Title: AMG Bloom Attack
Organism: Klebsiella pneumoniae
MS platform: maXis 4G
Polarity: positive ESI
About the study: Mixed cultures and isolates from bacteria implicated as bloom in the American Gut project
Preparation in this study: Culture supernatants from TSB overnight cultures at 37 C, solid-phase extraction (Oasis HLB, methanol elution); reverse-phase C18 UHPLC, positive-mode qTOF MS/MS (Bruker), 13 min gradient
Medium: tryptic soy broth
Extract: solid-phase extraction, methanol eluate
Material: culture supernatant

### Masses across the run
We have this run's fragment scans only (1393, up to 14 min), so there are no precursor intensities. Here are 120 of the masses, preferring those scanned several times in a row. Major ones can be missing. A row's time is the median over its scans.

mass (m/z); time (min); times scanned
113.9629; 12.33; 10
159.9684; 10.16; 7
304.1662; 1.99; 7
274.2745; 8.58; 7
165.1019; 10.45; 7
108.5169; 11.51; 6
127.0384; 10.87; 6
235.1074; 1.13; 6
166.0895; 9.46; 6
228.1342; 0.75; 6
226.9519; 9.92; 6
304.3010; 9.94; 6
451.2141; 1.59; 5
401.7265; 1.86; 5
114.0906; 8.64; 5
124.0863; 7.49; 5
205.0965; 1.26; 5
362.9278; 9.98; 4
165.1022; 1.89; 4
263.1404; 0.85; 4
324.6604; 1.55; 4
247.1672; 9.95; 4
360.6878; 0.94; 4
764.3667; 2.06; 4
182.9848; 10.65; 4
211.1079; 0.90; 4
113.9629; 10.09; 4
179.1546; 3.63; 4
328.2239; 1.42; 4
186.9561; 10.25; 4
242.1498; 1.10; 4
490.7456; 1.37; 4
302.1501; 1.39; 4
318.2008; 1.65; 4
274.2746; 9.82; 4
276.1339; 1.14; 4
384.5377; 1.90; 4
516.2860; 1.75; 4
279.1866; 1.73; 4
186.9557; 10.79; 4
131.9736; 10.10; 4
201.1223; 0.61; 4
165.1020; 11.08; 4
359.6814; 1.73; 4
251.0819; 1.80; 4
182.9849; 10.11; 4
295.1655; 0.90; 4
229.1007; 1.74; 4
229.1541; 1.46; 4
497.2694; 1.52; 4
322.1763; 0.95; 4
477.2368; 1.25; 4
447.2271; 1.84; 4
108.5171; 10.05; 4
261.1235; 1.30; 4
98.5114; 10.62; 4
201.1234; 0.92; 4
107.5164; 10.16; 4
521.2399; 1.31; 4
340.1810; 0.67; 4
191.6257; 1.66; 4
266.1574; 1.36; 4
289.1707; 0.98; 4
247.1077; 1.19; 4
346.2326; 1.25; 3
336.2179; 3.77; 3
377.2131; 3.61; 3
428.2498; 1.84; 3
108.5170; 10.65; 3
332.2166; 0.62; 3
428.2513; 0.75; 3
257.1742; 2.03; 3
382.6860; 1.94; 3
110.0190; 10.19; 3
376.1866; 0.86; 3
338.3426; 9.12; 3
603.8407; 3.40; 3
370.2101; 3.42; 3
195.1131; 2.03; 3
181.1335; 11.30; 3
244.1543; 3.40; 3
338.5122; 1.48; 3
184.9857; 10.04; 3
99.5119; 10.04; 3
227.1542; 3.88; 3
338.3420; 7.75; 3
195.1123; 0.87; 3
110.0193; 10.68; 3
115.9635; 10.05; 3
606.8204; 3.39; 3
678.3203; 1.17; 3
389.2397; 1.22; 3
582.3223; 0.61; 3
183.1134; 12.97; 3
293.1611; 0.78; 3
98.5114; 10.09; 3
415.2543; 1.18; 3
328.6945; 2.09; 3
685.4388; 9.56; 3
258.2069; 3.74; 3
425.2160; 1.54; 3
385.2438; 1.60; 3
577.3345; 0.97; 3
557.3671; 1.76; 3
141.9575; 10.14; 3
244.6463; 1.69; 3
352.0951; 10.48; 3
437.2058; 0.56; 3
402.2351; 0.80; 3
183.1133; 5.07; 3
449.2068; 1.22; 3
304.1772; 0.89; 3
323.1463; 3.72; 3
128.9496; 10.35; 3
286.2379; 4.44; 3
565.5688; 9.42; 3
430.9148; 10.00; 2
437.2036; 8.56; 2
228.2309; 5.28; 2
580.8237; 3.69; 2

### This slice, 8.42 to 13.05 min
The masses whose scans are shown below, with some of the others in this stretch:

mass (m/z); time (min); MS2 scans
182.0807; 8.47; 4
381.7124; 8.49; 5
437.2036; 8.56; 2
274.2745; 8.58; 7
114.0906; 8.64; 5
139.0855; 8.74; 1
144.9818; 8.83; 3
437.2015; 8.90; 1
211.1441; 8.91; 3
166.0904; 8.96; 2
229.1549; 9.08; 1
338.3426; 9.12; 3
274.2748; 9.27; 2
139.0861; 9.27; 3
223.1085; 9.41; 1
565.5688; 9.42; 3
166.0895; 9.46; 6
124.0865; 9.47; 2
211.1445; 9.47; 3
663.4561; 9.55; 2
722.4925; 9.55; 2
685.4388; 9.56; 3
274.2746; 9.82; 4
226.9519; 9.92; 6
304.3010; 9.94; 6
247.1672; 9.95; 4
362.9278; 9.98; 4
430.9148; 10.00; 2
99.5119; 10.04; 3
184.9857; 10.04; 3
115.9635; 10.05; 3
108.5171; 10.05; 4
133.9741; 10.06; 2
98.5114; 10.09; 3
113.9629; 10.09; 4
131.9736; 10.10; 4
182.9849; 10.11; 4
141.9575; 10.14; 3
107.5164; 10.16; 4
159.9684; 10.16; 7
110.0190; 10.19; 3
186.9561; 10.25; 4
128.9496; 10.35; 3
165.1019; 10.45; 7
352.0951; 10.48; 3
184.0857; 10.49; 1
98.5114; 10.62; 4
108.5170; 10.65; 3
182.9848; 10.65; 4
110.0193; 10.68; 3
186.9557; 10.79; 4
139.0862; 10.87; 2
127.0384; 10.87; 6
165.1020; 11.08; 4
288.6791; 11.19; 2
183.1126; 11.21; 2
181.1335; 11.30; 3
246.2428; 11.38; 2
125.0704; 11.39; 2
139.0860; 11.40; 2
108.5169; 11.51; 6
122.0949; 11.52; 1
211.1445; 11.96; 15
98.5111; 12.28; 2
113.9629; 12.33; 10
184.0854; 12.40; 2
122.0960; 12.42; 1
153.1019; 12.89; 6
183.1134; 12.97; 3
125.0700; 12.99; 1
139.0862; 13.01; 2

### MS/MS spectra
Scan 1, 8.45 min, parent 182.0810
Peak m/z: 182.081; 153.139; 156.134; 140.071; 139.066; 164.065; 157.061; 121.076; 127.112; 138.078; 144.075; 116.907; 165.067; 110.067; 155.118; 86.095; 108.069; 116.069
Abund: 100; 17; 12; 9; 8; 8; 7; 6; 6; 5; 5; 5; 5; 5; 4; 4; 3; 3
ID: Best ion formula, uncertain: C9H12NO3+. A better scan would help confirm this.

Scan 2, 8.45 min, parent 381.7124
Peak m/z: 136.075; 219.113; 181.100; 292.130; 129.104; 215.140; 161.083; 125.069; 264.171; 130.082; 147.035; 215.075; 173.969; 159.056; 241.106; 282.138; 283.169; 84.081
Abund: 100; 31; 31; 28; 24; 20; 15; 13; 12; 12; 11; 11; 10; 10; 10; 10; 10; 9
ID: Fragments with one fitting formula: 84.081 C5H10N+. No confident formula. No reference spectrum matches.

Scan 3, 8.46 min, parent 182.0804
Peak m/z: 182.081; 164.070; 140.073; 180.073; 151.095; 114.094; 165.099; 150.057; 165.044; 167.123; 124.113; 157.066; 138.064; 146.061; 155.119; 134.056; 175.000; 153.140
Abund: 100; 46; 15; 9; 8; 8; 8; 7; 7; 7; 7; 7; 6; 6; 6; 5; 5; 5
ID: Best ion formula, uncertain: C9H12NO3+. A better scan would help confirm this.

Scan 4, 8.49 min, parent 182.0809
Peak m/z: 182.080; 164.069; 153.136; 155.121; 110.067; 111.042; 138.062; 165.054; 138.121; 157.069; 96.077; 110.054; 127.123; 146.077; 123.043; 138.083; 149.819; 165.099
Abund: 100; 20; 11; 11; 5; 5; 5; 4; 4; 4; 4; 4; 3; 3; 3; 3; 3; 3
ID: Best ion formula, uncertain: C9H12NO3+.

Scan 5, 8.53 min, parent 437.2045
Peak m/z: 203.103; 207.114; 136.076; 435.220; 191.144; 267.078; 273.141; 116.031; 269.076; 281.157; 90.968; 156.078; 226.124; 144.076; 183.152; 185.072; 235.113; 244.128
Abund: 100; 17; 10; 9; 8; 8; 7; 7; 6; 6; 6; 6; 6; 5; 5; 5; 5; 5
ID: Ion C20H29N4O7+, likely [M+H]+ of C20H28N4O7; structure open. A better scan would help confirm this. (p = 0.80).
Peak formulas, by exact mass:
269.076: C11H13N2O6+
244.128: C10H18N3O4+
235.113: C17H15O+
226.124: C15H16NO+
207.114: C11H15N2O2+
203.103: C8H15N2O4+
191.144: C13H19O+
185.072: C11H9N2O+
144.076: C5H10N3O2+
136.076: C8H10NO+
Candidates for C20H28N4O7 [M+H]+, with the chance of each:
CC(N)C(=O)NC(Cc1ccc(O)cc1)C(=O)N1CCCC1C(=O)NC(CO)C(=O)O (in silico), p=15%
not listed, p=85%

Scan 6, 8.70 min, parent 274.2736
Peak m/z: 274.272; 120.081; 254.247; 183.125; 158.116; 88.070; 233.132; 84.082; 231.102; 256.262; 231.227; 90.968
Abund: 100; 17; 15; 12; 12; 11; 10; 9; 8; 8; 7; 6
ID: Best ion formula, uncertain: C16H36NO2+.

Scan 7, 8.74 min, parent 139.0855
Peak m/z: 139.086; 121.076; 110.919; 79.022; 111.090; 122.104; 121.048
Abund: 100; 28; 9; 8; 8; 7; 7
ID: Ion C7H11N2O+, likely [M+H]+ of C7H10N2O; structure open. A better scan would help confirm this. (p = 0.83).
Peak formulas, by exact mass:
139.086: C7H11N2O+ precursor
121.076: C7H9N2+
111.090: C6H11N2+
Candidates for C7H10N2O [M+H]+, with the chance of each:
(5-cyclopropyl-1H-imidazol-2-yl)methanol, OCc1ncc(C2CC2)[nH]1, p=13%
(2-cyclopropyl-1H-imidazol-5-yl)methanol, OCc1cnc(C2CC2)[nH]1, p=5%
1-(3,4-dihydropyrazol-2-yl)but-2-en-1-one, CC=CC(=O)N1CCC=N1, p=4%
not listed, p=78%

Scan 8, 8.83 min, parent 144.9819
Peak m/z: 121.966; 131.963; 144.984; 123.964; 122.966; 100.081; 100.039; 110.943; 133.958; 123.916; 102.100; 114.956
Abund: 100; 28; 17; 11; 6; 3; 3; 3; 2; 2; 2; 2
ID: Reads as inorganic or metal-containing ion. (p = 0.80)

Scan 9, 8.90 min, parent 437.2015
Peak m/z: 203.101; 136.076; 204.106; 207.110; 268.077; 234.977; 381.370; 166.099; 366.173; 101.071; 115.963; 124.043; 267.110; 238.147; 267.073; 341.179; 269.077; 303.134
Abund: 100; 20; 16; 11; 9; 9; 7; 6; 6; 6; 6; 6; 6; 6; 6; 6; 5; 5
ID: Ion C20H29N4O7+, likely [M+H]+ of C20H28N4O7; structure open. (p = 0.88).
Peak formulas, by exact mass:
341.179: C15H25N4O5+
303.134: C16H19N2O4+
269.077: C11H13N2O6+
267.110: C11H15N4O4+
267.073: C10H11N4O5+
207.110: C11H15N2O2+
203.101: C8H15N2O4+
136.076: C8H10NO+
101.071: C4H9N2O+
Candidates for C20H28N4O7 [M+H]+, with the chance of each:
CC(N)C(=O)NC(Cc1ccc(O)cc1)C(=O)N1CCCC1C(=O)NC(CO)C(=O)O (in silico), p=21%
not listed, p=79%

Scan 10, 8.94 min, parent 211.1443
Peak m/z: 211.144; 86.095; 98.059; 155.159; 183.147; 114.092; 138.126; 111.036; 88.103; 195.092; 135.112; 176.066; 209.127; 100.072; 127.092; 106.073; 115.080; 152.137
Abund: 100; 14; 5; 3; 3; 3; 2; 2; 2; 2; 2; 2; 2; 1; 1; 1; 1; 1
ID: Ion C11H19N2O2+, likely [M+H]+ of C11H18N2O2; structure open. (p = 0.78).
Peak formulas, by exact mass:
211.144: C11H19N2O2+ precursor
183.147: C10H19N2O+
138.126: C9H16N+
135.112: C5H15N2O2+
114.092: C6H12NO+
98.059: C5H8NO+
86.095: C5H12N+
Candidates for C11H18N2O2 [M+H]+, with the chance of each:
Cyclo(proline-leucine), CC(C)CC1NC(=O)C2CCCN2C1=O, p=10%
CCCCC1NC(=O)C2CCCN2C1=O, p=7%
not listed, p=83%

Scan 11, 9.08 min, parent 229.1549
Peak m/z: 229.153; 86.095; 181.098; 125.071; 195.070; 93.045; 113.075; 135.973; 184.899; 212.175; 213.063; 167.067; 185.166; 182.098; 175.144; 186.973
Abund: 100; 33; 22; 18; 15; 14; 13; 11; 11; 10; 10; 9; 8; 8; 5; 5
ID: Best ion formula, uncertain: C11H21N2O3+. Another ion of the same compound would help confirm this. (p = 0.73).
Peak formulas, by exact mass:
229.153: C11H21N2O3+ precursor
185.166: C10H21N2O+
181.098: C9H13N2O2+
175.144: C8H19N2O2+
125.071: C6H9N2O+
93.045: C5H5N2+
86.095: C5H12N+

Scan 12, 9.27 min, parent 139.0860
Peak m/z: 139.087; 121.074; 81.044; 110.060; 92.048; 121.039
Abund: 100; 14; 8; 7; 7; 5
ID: Ion C7H11N2O+, likely [M+H]+ of C7H10N2O; structure open. (p = 0.92).
Peak formulas, by exact mass:
139.087: C7H11N2O+ precursor
121.074: C7H9N2+
110.060: C6H8NO+
92.048: C6H6N+
81.044: C4H5N2+
Candidates for C7H10N2O [M+H]+, with the chance of each:
4-(1H-imidazol-2-yl)but-3-en-1-ol, OCCC=Cc1ncc[nH]1, p=5%
(3-cyclopropyl-1H-pyrazol-5-yl)methanol, OCc1cc(C2CC2)n[nH]1, p=3%
(2-cyclopropyl-1H-imidazol-5-yl)methanol, OCc1cnc(C2CC2)[nH]1, p=3%
not listed, p=89%

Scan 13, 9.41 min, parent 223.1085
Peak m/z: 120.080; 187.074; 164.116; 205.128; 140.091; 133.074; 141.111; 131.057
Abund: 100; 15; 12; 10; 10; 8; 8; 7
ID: Best ion formula, uncertain: C11H15N2O3+. (p = 0.66).
Peak formulas, by exact mass:
120.080: C8H10N+
Candidates for C11H14N2O3 [M+H]+, with the chance of each:
Glycyl-phenylalanine, NCC(=O)NC(Cc1ccccc1)C(=O)O, p=32%
not listed, p=68%

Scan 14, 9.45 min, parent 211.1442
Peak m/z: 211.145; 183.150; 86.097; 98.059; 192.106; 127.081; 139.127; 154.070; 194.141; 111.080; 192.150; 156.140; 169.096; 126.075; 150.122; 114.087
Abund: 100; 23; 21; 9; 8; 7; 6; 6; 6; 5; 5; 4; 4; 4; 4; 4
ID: The ion is C11H19N2O2+. (p = 0.97). Likely class: Carboxylic acids and derivatives.
Peak formulas, by exact mass:
211.145: C11H19N2O2+ precursor
183.150: C10H19N2O+
169.096: C8H13N2O2+
111.080: C7H11O+
98.059: C5H8NO+
86.097: C5H12N+
Candidates for C11H18N2O2 [M+H]+, with the chance of each:
Cyclo(proline-leucine), CC(C)CC1NC(=O)C2CCCN2C1=O, p=26%
CCCCC1NC(=O)C2CCCN2C1=O, p=4%
not listed, p=70%

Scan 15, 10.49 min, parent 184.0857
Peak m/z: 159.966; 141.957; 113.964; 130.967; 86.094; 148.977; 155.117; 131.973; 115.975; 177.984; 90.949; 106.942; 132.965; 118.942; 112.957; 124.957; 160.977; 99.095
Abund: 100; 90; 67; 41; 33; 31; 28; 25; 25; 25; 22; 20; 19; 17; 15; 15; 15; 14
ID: Reads as inorganic or metal-containing ion. A better scan would help confirm this. (p = 0.78)

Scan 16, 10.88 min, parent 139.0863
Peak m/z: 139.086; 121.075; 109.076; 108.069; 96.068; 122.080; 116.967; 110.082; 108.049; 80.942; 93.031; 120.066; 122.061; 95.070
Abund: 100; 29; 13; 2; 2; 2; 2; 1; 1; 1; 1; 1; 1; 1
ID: The ion is C7H11N2O+. (p = 1.00).
Peak formulas, by exact mass:
139.086: C7H11N2O+ precursor
121.075: C7H9N2+
109.076: C6H9N2+

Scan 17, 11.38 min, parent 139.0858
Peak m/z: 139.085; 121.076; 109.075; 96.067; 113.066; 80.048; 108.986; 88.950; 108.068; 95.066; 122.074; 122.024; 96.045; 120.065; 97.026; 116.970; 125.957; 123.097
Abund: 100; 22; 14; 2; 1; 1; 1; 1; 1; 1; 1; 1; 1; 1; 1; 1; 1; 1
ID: Ion C7H11N2O+, likely [M+H]+ of C7H10N2O; structure open. (p = 0.91).
Peak formulas, by exact mass:
139.085: C7H11N2O+ precursor
121.076: C7H9N2+
109.075: C6H9N2+
96.045: C5H6NO+
80.048: C5H6N+
Candidates for C7H10N2O [M+H]+, with the chance of each:
2-(3-methylpyrazin-2-yl)ethanol, Cc1nccnc1CCO, p=15%
2-(6-methylpyrazin-2-yl)ethanol, Cc1cncc(CCO)n1, p=15%
2-(5-methylpyrazin-2-yl)ethanol, Cc1cnc(CCO)cn1, p=5%
3-(2-methyl-1H-imidazol-5-yl)prop-2-en-1-ol, Cc1ncc(C=CCO)[nH]1, p=3%
not listed, p=62%

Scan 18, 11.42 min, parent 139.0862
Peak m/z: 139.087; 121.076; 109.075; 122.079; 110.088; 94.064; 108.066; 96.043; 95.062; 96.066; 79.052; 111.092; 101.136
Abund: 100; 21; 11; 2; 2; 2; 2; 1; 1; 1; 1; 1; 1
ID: Ion C7H11N2O+, likely [M+H]+ of C7H10N2O; structure open. (p = 0.92).
Peak formulas, by exact mass:
139.087: C7H11N2O+ precursor
121.076: C7H9N2+
109.075: C6H9N2+
96.043: C5H6NO+
94.064: C6H8N+
79.052: C6H7+
Candidates for C7H10N2O [M+H]+, with the chance of each:
2-(3-methylpyrazin-2-yl)ethanol, Cc1nccnc1CCO, p=16%
2-(6-methylpyrazin-2-yl)ethanol, Cc1cncc(CCO)n1, p=16%
2-(5-methylpyrazin-2-yl)ethanol, Cc1cnc(CCO)cn1, p=5%
3-(2-methyl-1H-imidazol-5-yl)prop-2-en-1-ol, Cc1ncc(C=CCO)[nH]1, p=3%
not listed, p=60%

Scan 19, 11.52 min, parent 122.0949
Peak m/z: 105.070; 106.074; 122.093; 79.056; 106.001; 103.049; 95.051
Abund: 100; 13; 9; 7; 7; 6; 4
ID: The ion is C8H12N+. (p = 1.00). Likely class: Benzene and substituted derivatives.
Peak formulas, by exact mass:
105.070: C8H9+
79.056: C6H7+

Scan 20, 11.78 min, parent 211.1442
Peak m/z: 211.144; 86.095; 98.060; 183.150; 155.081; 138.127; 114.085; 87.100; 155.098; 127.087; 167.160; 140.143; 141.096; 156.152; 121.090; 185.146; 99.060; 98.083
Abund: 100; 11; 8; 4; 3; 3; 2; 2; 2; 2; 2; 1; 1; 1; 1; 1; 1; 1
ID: The ion is C11H19N2O2+. (p = 0.99). Likely class: Carboxylic acids and derivatives.
Peak formulas, by exact mass:
211.144: C11H19N2O2+ precursor
183.150: C10H19N2O+
155.081: C7H11N2O2+
140.143: C9H18N+
138.127: C9H16N+
127.087: C6H11N2O+
98.060: C5H8NO+
86.095: C5H12N+
Candidates for C11H18N2O2 [M+H]+, with the chance of each:
Cyclo(proline-leucine), CC(C)CC1NC(=O)C2CCCN2C1=O, p=11%
CCCCC1NC(=O)C2CCCN2C1=O, p=5%
not listed, p=84%

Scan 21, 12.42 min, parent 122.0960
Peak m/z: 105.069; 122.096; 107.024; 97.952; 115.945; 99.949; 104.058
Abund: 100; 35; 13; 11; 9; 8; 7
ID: The ion is C8H12N+. (p = 0.99).
Peak formulas, by exact mass:
122.096: C8H12N+ precursor
105.069: C8H9+

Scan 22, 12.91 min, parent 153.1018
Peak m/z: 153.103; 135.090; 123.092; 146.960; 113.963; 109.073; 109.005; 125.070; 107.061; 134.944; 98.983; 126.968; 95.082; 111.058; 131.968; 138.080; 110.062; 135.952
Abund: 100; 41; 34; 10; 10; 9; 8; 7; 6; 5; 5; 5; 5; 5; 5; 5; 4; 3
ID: Ion C8H13N2O+, likely [M+H]+ of C8H12N2O; structure open. (p = 0.95).
Peak formulas, by exact mass:
153.103: C8H13N2O+ precursor
135.090: C8H11N2+
125.070: C6H9N2O+
123.092: C7H11N2+
107.061: C6H7N2+

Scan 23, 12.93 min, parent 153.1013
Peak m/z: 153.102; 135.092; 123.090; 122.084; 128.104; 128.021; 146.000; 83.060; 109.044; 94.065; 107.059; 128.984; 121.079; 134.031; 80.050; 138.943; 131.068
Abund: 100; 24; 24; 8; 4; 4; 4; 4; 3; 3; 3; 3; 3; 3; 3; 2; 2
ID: Ion C8H13N2O+, likely [M+H]+ of C8H12N2O; structure open. (p = 0.91).
Peak formulas, by exact mass:
153.102: C8H13N2O+ precursor
135.092: C8H11N2+
123.090: C7H11N2+
107.059: C6H7N2+
94.065: C6H8N+
83.060: C4H7N2+
80.050: C5H6N+

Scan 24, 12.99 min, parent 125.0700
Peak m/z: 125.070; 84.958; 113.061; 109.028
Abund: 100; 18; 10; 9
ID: Best ion formula, uncertain: C6H9N2O+. A better scan would help confirm this.

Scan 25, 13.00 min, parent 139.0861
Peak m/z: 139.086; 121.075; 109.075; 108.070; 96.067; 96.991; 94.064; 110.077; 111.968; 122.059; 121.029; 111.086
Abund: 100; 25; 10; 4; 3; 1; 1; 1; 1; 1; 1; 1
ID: The ion is C7H11N2O+. (p = 1.00).
Peak formulas, by exact mass:
139.086: C7H11N2O+ precursor
121.075: C7H9N2+
109.075: C6H9N2+
94.064: C6H8N+

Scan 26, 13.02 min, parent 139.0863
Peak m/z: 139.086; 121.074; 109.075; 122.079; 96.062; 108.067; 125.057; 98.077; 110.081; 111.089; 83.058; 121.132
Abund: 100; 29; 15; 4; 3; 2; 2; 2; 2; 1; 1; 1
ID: Ion C7H11N2O+, likely [M+H]+ of C7H10N2O; structure open. (p = 0.92).
Peak formulas, by exact mass:
139.086: C7H11N2O+ precursor
121.074: C7H9N2+
109.075: C6H9N2+
Candidates for C7H10N2O [M+H]+, with the chance of each:
2-(3-methylpyrazin-2-yl)ethanol, Cc1nccnc1CCO, p=15%
2-(6-methylpyrazin-2-yl)ethanol, Cc1cncc(CCO)n1, p=15%
2-(5-methylpyrazin-2-yl)ethanol, Cc1cnc(CCO)cn1, p=5%
3-(2-methyl-1H-imidazol-5-yl)prop-2-en-1-ol, Cc1ncc(C=CCO)[nH]1, p=3%
not listed, p=62%

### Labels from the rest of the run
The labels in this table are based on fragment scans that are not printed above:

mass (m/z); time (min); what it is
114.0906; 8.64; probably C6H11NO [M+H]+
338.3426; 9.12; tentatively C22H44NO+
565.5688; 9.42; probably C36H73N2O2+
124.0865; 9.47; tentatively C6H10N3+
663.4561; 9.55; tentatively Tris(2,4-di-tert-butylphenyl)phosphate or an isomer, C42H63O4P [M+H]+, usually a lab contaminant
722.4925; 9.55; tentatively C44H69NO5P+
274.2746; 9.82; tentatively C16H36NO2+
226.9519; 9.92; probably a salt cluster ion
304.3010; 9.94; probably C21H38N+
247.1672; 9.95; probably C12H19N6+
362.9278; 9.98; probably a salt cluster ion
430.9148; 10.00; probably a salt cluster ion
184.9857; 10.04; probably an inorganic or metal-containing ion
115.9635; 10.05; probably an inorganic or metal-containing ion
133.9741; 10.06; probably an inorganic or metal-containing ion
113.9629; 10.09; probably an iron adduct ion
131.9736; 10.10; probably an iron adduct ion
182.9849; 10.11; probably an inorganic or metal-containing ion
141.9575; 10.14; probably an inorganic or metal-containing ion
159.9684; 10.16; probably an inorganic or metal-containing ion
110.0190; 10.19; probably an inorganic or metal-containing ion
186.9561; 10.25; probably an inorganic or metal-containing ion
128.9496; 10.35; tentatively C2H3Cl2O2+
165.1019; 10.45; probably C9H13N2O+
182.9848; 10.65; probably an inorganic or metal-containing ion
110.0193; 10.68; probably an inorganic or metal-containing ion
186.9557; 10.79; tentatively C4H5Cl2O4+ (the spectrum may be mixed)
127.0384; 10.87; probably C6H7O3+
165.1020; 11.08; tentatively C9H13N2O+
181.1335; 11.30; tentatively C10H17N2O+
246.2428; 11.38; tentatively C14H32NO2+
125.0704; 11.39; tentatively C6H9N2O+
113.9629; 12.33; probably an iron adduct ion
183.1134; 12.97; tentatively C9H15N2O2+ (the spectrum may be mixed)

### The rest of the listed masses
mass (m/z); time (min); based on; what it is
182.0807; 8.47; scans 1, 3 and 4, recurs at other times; tentatively C9H12NO3+ (perhaps background, or a peak's tail)
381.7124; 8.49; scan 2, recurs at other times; unassigned (perhaps background, or a peak's tail)
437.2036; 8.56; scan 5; probably C20H28N4O7 [M+H]+
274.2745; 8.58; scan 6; tentatively C16H36NO2+
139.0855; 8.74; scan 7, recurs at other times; probably C7H10N2O [M+H]+ (perhaps background, or a peak's tail)
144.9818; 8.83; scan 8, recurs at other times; probably an inorganic or metal-containing ion (perhaps background, or a peak's tail)
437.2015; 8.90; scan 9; probably C20H28N4O7 [M+H]+
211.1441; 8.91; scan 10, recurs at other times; probably C11H18N2O2 [M+H]+ (perhaps background, or a peak's tail)
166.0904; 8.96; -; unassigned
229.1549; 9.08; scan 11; tentatively C11H21N2O3+
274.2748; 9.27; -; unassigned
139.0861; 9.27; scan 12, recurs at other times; probably C7H10N2O [M+H]+ (perhaps background, or a peak's tail)
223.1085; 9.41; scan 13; tentatively C11H15N2O3+
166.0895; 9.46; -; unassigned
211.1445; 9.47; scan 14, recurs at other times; C11H19N2O2+ (perhaps background, or a peak's tail)
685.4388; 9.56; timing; probably [M+Na]+ of the molecule that gives 663.4561 (tentatively Tris(2,4-di-tert-butylphenyl)phosphate or an isomer), usually a lab contaminant
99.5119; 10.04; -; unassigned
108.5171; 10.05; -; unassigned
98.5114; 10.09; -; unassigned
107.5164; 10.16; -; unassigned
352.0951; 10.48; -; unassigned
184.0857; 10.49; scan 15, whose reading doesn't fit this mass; unassigned
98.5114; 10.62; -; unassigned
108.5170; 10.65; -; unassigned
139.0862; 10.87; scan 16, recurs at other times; C7H11N2O+ (perhaps background, or a peak's tail)
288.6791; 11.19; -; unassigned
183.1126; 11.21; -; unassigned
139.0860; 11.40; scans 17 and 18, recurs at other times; probably C7H10N2O [M+H]+ (perhaps background, or a peak's tail)
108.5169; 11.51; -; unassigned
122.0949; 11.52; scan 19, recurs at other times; C8H12N+ (perhaps background, or a peak's tail)
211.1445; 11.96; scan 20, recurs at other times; C11H19N2O2+ (perhaps background, or a peak's tail)
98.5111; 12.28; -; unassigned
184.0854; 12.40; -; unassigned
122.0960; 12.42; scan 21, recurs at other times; C8H12N+ (perhaps background, or a peak's tail)
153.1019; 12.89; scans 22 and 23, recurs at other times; probably C8H12N2O [M+H]+ (perhaps background, or a peak's tail)
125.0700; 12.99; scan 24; tentatively C6H9N2O+
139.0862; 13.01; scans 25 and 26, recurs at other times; probably C7H10N2O [M+H]+ (perhaps background, or a peak's tail)

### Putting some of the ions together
- At 9.55 min, 2 masses probably come from one molecule, tentatively Tris(2,4-di-tert-butylphenyl)phosphate or an isomer (C42H63O4P), usually a lab contaminant: 663.4561 [M+H]+ and 685.4388 [M+Na]+.